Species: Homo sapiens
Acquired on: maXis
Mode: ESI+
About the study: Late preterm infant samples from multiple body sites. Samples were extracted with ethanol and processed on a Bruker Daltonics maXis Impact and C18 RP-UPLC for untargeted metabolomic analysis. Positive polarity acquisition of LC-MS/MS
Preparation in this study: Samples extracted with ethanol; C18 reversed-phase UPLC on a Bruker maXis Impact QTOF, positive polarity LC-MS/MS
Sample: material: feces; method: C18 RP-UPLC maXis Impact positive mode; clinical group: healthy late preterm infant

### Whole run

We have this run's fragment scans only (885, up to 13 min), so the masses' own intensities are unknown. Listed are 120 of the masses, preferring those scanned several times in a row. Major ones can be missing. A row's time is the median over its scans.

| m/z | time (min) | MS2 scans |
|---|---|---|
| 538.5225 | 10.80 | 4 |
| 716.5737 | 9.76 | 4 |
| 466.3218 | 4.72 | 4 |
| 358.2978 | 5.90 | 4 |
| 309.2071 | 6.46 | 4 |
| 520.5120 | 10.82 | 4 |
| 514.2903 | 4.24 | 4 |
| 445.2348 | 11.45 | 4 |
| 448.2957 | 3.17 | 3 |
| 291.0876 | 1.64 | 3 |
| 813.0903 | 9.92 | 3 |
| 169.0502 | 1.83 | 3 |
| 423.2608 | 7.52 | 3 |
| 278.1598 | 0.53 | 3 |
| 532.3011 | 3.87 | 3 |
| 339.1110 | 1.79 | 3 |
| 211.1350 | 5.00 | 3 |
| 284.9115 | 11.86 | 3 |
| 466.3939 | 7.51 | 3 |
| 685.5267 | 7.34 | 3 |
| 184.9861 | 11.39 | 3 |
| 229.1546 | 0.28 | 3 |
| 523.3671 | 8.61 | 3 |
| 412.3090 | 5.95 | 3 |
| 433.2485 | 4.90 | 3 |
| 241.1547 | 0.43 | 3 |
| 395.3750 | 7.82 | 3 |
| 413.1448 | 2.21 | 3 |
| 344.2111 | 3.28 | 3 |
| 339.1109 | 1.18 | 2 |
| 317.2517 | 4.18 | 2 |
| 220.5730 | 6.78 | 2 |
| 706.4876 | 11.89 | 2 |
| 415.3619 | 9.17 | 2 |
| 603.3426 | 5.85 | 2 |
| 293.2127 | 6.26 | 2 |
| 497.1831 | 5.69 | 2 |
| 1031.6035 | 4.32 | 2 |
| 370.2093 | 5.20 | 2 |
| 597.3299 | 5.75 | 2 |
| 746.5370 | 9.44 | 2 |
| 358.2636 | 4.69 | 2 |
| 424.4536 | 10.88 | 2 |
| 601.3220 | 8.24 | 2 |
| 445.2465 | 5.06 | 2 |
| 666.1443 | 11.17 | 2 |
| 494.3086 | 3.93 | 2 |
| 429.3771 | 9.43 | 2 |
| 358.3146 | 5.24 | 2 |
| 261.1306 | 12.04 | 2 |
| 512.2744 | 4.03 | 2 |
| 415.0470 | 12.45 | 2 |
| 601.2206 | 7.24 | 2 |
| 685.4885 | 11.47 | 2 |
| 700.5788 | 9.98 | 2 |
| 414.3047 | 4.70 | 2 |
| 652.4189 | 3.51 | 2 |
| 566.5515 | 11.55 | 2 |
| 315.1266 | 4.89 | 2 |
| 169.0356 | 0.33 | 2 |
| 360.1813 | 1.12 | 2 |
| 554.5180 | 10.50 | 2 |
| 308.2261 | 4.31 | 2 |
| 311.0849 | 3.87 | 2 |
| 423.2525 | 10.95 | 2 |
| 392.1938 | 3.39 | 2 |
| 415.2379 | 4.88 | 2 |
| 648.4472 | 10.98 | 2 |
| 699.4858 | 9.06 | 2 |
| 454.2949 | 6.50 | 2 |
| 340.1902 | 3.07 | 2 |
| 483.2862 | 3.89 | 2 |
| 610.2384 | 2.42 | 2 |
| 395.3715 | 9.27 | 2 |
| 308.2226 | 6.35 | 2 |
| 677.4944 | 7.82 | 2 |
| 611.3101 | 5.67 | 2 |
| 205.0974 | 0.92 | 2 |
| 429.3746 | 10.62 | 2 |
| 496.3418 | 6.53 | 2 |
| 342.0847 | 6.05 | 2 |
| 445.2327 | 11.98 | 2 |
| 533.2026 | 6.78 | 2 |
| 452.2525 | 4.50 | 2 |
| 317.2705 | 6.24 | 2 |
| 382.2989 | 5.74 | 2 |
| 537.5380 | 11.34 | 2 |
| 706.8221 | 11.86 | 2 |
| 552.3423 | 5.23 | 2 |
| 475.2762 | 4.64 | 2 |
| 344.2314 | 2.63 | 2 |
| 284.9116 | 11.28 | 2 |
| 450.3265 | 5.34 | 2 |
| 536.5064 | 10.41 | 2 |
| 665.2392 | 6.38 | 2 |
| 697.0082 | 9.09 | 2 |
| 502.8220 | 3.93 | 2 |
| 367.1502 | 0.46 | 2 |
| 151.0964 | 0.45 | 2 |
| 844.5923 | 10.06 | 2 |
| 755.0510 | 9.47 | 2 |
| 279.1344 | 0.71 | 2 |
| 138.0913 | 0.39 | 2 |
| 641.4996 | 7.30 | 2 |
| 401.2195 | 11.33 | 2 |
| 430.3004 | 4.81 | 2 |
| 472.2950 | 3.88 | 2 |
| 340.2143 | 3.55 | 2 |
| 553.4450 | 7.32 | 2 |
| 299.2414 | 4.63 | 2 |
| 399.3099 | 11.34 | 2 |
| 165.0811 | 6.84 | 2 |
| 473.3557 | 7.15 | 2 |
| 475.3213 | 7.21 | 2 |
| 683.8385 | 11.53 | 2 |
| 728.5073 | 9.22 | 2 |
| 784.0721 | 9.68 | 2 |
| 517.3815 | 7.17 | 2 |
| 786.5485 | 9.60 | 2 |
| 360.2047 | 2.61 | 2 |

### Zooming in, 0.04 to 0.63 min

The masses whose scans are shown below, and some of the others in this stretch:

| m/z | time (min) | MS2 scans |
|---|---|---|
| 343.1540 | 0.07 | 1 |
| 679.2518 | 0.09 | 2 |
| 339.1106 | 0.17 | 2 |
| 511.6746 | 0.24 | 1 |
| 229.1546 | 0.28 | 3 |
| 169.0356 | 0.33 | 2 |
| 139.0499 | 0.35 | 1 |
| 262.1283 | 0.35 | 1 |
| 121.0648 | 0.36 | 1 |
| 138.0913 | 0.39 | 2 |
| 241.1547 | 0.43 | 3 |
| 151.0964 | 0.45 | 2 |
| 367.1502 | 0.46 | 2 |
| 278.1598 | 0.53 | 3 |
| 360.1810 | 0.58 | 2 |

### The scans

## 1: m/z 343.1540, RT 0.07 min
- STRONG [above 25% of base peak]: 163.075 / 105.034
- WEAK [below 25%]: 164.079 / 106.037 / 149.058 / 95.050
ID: [M+H]+ of C20H22O5; best candidate, uncertain: Di(propylene glycol) dibenzoate, CC(COCC(C)OC(=O)c1ccccc1)OC(=O)c1ccccc1. Class: Benzene and substituted derivatives.
Peaks: m/z 163.075 C10H11O2+; m/z 105.034 C7H5O+
Candidates for C20H22O5 [M+H]+, with the chance of each: Di(propylene glycol) dibenzoate, CC(COCC(C)OC(=O)c1ccccc1)OC(=O)c1ccccc1: 61%; 2-(2-benzoyloxypropoxy)propyl benzoate, CC(COC(=O)c1ccccc1)OCC(C)OC(=O)c1ccccc1: 11%; 3-(3-benzoyloxypropoxy)propyl benzoate, O=C(OCCCOCCCOC(=O)c1ccccc1)c1ccccc1: 10%; 2-(1-benzoyloxypropan-2-yloxy)propyl benzoate, CC(COC(=O)c1ccccc1)OC(C)COC(=O)c1ccccc1: 9%; none of these: 9%

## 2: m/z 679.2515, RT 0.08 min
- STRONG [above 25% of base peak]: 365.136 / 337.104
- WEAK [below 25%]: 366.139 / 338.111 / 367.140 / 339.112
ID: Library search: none. Formula candidates: C29H43O18+ 0.21.

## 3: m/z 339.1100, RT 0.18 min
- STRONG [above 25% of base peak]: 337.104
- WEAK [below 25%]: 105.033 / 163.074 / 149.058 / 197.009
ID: [M+Na]+ of C18H18O5; best candidate, uncertain: Diethylene glycol dibenzoate, O=C(OCCOCCOC(=O)c1ccccc1)c1ccccc1. What was isolated is the M+2 isotope of that ion.

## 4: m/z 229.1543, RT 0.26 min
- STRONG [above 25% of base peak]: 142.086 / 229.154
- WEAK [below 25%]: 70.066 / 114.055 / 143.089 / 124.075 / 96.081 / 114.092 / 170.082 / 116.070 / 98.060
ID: [M]+ of C11H21N2O3; best candidate, uncertain: Tmap, CC(C(=O)N1CCCC1C(=O)[O-])[N+](C)(C)C.
Peaks: m/z 229.154 C11H21N2O3+ (precursor); m/z 142.086 C7H12NO2+ (loss of C4H9NO); m/z 124.075 C7H10NO+; m/z 114.092 C6H12NO+; m/z 114.055 C5H8NO2+; m/z 96.081 C6H10N+; m/z 70.066 C4H8N+
Candidates, with the chance of each: Tmap, CC(C(=O)N1CCCC1C(=O)[O-])[N+](C)(C)C as [M]+: 69%; C[N+](C)(C)CCC(=O)N1CCCC1C(=O)O as [M]+ (in silico): 3%; none of these: 28%

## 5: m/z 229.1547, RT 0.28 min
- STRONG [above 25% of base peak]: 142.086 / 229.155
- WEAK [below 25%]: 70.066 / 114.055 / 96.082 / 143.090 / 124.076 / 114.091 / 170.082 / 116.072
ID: [M]+ of C11H21N2O3; best candidate, uncertain: Tmap, CC(C(=O)N1CCCC1C(=O)[O-])[N+](C)(C)C.
Peaks: m/z 229.155 C11H21N2O3+ (precursor); m/z 142.086 C7H12NO2+ (loss of C4H9NO); m/z 124.076 C7H10NO+; m/z 114.091 C6H12NO+; m/z 114.055 C5H8NO2+; m/z 96.082 C6H10N+; m/z 70.066 C4H8N+
Candidates, with the chance of each: Tmap, CC(C(=O)N1CCCC1C(=O)[O-])[N+](C)(C)C as [M]+: 68%; C[N+](C)(C)CCC(=O)N1CCCC1C(=O)O as [M]+ (in silico): 3%; none of these: 29%

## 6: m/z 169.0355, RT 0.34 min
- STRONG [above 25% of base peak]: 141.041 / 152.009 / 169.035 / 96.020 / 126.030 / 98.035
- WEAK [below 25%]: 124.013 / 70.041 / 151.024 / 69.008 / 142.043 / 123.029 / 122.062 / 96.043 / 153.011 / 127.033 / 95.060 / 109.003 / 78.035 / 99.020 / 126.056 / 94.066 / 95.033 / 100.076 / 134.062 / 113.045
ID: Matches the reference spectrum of Uric acid. Formula C5H4N4O3, ion [M+H]+, structure O=c1[nH]c(=O)c2[nH]c(=O)[nH]c2[nH]1. Class: Organoheterocyclic compounds / Imidazopyrimidines.
Peaks: m/z 169.035 C5H5N4O3+ (precursor); m/z 151.024 C5H3N4O2+ (loss of H2O); m/z 141.041 C4H5N4O2+ (loss of CO); m/z 126.030 C4H4N3O2+ (loss of HNCO); m/z 124.013 C4H2N3O2+ (loss of CH3NO); m/z 123.029 C4H3N4O+ (loss of CH2O2); m/z 99.020 C3H3N2O2+ (loss of C2H2N2O); m/z 98.035 C3H4N3O+ (loss of C2HNO2); m/z 96.020 C3H2N3O+ (loss of C2H3NO2); m/z 69.008 C2HN2O+

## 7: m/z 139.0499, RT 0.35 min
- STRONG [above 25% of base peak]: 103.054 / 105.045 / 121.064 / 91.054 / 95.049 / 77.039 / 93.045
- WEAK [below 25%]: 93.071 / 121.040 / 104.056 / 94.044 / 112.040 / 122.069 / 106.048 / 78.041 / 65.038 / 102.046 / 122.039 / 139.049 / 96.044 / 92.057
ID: Ion C6H7N2O2+, likely [M+H]+ of C6H6N2O2; structure open. Some main peaks are unassigned, so the spectrum may be mixed.

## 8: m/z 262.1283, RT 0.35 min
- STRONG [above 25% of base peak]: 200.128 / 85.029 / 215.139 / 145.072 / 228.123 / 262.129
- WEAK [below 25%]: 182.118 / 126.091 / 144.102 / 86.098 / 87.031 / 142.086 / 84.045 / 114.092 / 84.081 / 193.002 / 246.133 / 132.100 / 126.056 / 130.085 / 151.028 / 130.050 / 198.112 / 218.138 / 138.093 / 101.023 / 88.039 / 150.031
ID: [M+H]+ of CAR 4:1;O2, C11H19NO6 (rule-based lipid annotation).
Peaks: m/z 262.129 C11H20NO6+ (precursor); m/z 218.138 C10H20NO4+ (loss of CO2); m/z 200.128 C10H18NO3+ (loss of CH2O3); m/z 198.112 C10H16NO3+ (loss of CH2O2 + H2O); m/z 182.118 C10H16NO2+ (loss of CH4O4); m/z 144.102 C7H14NO2+; m/z 142.086 C7H12NO2+; m/z 138.093 C8H12NO+; m/z 130.085 C6H12NO2+; m/z 130.050 C5H8NO3+; m/z 126.091 C7H12NO+; m/z 126.056 C6H8NO2+; m/z 114.092 C6H12NO+; m/z 101.023 C4H5O3+; m/z 88.039 C3H6NO2+; m/z 86.098 C5H12N+; m/z 85.029 C4H5O2+; m/z 84.081 C5H10N+; m/z 84.045 C4H6NO+

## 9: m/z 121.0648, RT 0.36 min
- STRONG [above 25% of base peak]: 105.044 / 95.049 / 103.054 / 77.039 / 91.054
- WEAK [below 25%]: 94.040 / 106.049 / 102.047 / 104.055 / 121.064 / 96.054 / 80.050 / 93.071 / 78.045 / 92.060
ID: Ion formula C8H9O+; adduct and structure open.
Peaks: m/z 121.064 C8H9O+ (precursor); m/z 103.054 C8H7+ (loss of H2O); m/z 95.049 C6H7O+ (loss of C2H2); m/z 93.071 C7H9+ (loss of CO); m/z 91.054 C7H7+ (loss of CH2O); m/z 77.039 C6H5+ (loss of C2H4O)

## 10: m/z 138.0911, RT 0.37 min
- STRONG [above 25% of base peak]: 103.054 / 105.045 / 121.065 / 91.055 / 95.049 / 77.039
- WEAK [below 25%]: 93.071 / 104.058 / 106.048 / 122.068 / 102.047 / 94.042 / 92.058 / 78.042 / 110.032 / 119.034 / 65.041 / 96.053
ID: Ion formula C8H12NO+; adduct and structure open. Class: Benzene and substituted derivatives.
Peaks: m/z 121.065 C8H9O+ (loss of NH3); m/z 103.054 C8H7+ (loss of H2O + NH3); m/z 95.049 C6H7O+ (loss of C2H5N); m/z 93.071 C7H9+ (loss of CH3NO); m/z 91.055 C7H7+ (loss of CH5NO); m/z 77.039 C6H5+ (loss of C2H7NO)

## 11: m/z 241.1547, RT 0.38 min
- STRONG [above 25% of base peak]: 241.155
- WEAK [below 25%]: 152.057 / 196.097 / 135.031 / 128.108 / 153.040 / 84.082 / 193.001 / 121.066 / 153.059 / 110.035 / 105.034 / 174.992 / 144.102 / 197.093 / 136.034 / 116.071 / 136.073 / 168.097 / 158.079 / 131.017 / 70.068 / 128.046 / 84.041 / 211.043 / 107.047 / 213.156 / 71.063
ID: Ion formula C12H21N2O3+; adduct and structure open. This scan alone may not settle the call.

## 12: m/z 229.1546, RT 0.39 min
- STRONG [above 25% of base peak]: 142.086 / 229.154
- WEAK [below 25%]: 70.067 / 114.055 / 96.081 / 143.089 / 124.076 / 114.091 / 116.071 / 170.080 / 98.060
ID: [M]+ of C11H21N2O3; best candidate, uncertain: Tmap, CC(C(=O)N1CCCC1C(=O)[O-])[N+](C)(C)C.
Peaks: m/z 229.154 C11H21N2O3+ (precursor); m/z 142.086 C7H12NO2+ (loss of C4H9NO); m/z 124.076 C7H10NO+; m/z 114.055 C5H8NO2+; m/z 96.081 C6H10N+; m/z 70.067 C4H8N+
Candidates, with the chance of each: Tmap, CC(C(=O)N1CCCC1C(=O)[O-])[N+](C)(C)C as [M]+: 69%; C[N+](C)(C)CCC(=O)N1CCCC1C(=O)O as [M]+ (in silico): 3%; none of these: 28%

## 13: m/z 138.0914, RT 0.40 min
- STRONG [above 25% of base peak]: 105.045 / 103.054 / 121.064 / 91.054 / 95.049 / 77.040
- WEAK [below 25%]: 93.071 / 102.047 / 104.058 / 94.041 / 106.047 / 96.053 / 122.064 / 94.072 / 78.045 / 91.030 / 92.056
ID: Ion formula C8H12NO+; adduct and structure open. Class: Benzene and substituted derivatives.
Peaks: m/z 121.064 C8H9O+ (loss of NH3); m/z 103.054 C8H7+ (loss of H2O + NH3); m/z 95.049 C6H7O+ (loss of C2H5N); m/z 93.071 C7H9+ (loss of CH3NO); m/z 91.054 C7H7+ (loss of CH5NO); m/z 77.040 C6H5+ (loss of C2H7NO)

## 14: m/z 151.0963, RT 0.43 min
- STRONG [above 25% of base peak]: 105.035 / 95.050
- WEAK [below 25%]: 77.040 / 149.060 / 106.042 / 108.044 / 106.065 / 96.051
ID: Ion formula C6H15O4+; adduct and structure open. Some main peaks are unassigned, so the spectrum may be mixed.

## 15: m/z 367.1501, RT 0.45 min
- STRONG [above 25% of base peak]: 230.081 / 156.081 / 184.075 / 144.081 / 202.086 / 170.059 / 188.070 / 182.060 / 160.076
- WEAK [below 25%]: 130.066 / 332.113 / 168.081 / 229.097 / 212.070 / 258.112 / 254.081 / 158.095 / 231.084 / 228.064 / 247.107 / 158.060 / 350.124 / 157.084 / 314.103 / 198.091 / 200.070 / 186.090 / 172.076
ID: Formula C17H22N2O7 ([M+H]+), rings plus double bonds: 8. No structure assigned.
Peaks: m/z 350.124 C17H20NO7+ (loss of NH3); m/z 332.113 C17H18NO6+ (loss of H2O + NH3); m/z 314.103 C17H16NO5+ (loss of 2 H2O + NH3); m/z 258.112 C15H16NO3+; m/z 254.081 C15H12NO3+; m/z 230.081 C13H12NO3+; m/z 229.097 C13H13N2O2+; m/z 202.086 C12H12NO2+; m/z 200.070 C12H10NO2+; m/z 198.091 C13H12NO+; m/z 188.070 C11H10NO2+; m/z 184.075 C12H10NO+; m/z 182.060 C12H8NO+; m/z 172.076 C11H10NO+; m/z 170.059 C11H8NO+; m/z 168.081 C12H10N+; m/z 160.076 C10H10NO+; m/z 158.060 C10H8NO+; m/z 156.081 C11H10N+; m/z 144.081 C10H10N+; m/z 130.066 C9H8N+

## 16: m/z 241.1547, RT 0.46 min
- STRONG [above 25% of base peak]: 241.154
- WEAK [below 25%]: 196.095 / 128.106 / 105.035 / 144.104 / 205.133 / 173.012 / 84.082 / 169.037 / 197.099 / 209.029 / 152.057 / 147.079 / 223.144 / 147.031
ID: Ion formula C12H21N2O3+; adduct and structure open. This scan alone may not settle the call.

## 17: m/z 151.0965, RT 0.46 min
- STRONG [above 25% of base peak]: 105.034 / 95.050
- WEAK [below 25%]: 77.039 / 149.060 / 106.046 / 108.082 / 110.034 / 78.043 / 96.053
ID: Ion formula C6H15O4+; adduct and structure open. Some main peaks are unassigned, so the spectrum may be mixed.

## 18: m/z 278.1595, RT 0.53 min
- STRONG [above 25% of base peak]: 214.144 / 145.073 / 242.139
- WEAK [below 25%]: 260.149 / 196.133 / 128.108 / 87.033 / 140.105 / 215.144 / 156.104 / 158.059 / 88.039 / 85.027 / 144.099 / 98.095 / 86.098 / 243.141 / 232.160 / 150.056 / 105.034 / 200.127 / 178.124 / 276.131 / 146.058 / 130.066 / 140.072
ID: Ion C12H24NO6+, likely [M+H]+ of C12H23NO6; structure open.
Peaks: m/z 260.149 C12H22NO5+ (loss of H2O); m/z 242.139 C12H20NO4+ (loss of 2 H2O); m/z 214.144 C11H20NO3+ (loss of CH2O2 + H2O); m/z 196.133 C11H18NO2+; m/z 178.124 C11H16NO+; m/z 156.104 C8H14NO2+; m/z 150.056 C8H8NO2+; m/z 140.072 C7H10NO2+; m/z 130.066 C9H8N+; m/z 128.108 C7H14NO+; m/z 105.034 C7H5O+; m/z 98.095 C6H12N+; m/z 88.039 C3H6NO2+; m/z 86.098 C5H12N+; m/z 85.027 C4H5O2+

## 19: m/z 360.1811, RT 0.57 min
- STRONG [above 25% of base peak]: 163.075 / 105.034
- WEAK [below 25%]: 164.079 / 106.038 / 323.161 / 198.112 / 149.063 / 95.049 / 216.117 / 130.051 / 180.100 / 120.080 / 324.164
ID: [M+NH4]+ of C20H22O5; best candidate, uncertain: Di(propylene glycol) dibenzoate, CC(COCC(C)OC(=O)c1ccccc1)OC(=O)c1ccccc1. Class: Benzene and substituted derivatives.
Peaks: m/z 198.112 C10H16NO3+; m/z 163.075 C10H11O2+; m/z 105.034 C7H5O+
Candidates for C20H22O5 [M+NH4]+, with the chance of each: Di(propylene glycol) dibenzoate, CC(COCC(C)OC(=O)c1ccccc1)OC(=O)c1ccccc1: 62%; 2-(2-benzoyloxypropoxy)propyl benzoate, CC(COC(=O)c1ccccc1)OCC(C)OC(=O)c1ccccc1: 14%; 2-(1-benzoyloxypropan-2-yloxy)propyl benzoate, CC(COC(=O)c1ccccc1)OC(C)COC(=O)c1ccccc1: 6%; 3-(3-benzoyloxypropoxy)propyl benzoate, O=C(OCCCOCCCOC(=O)c1ccccc1)c1ccccc1: 4%; none of these: 14%

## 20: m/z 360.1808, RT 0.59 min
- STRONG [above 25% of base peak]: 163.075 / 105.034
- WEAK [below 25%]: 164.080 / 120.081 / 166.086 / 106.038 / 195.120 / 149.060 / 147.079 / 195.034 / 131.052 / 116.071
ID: [M+NH4]+ of C20H22O5; best candidate, uncertain: Di(propylene glycol) dibenzoate, CC(COCC(C)OC(=O)c1ccccc1)OC(=O)c1ccccc1. Class: Benzene and substituted derivatives.
Peaks: m/z 166.086 C9H12NO2+; m/z 163.075 C10H11O2+; m/z 105.034 C7H5O+
Candidates for C20H22O5 [M+NH4]+, with the chance of each: Di(propylene glycol) dibenzoate, CC(COCC(C)OC(=O)c1ccccc1)OC(=O)c1ccccc1: 62%; 2-(2-benzoyloxypropoxy)propyl benzoate, CC(COC(=O)c1ccccc1)OCC(C)OC(=O)c1ccccc1: 14%; 2-(1-benzoyloxypropan-2-yloxy)propyl benzoate, CC(COC(=O)c1ccccc1)OC(C)COC(=O)c1ccccc1: 6%; 3-(3-benzoyloxypropoxy)propyl benzoate, O=C(OCCCOCCCOC(=O)c1ccccc1)c1ccccc1: 4%; none of these: 14%

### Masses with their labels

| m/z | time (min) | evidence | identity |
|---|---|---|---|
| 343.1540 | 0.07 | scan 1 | tentatively Di(propylene glycol) dibenzoate, C20H22O5 [M+H]+, usually a lab contaminant |
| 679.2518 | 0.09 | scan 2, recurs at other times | no label (perhaps background, or a peak's tail) |
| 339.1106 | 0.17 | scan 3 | perhaps an isotope peak of C18H18NaO5+ |
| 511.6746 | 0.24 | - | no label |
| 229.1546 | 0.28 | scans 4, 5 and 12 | tentatively Tmap, C11H21N2O3 [M]+ |
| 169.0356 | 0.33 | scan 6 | putatively Uric acid, C5H4N4O3 [M+H]+ |
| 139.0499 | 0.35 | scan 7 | probably C6H6N2O2 [M+H]+ (the spectrum may be mixed) |
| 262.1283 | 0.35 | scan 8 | CAR 4:1;O2, C11H19NO6 [M+H]+ |
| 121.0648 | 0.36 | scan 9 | C8H9O+ |
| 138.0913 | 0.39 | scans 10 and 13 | C8H12NO+ |
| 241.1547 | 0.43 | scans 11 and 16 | probably C12H21N2O3+ |
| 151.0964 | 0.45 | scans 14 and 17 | probably C6H15O4+ (the spectrum may be mixed) |
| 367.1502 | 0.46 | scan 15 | probably C17H22N2O7 [M+H]+ |
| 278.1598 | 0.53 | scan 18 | probably C12H23NO6 [M+H]+ |
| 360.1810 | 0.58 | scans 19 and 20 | tentatively Di(propylene glycol) dibenzoate, C20H22O5 [M+NH4]+, usually a lab contaminant |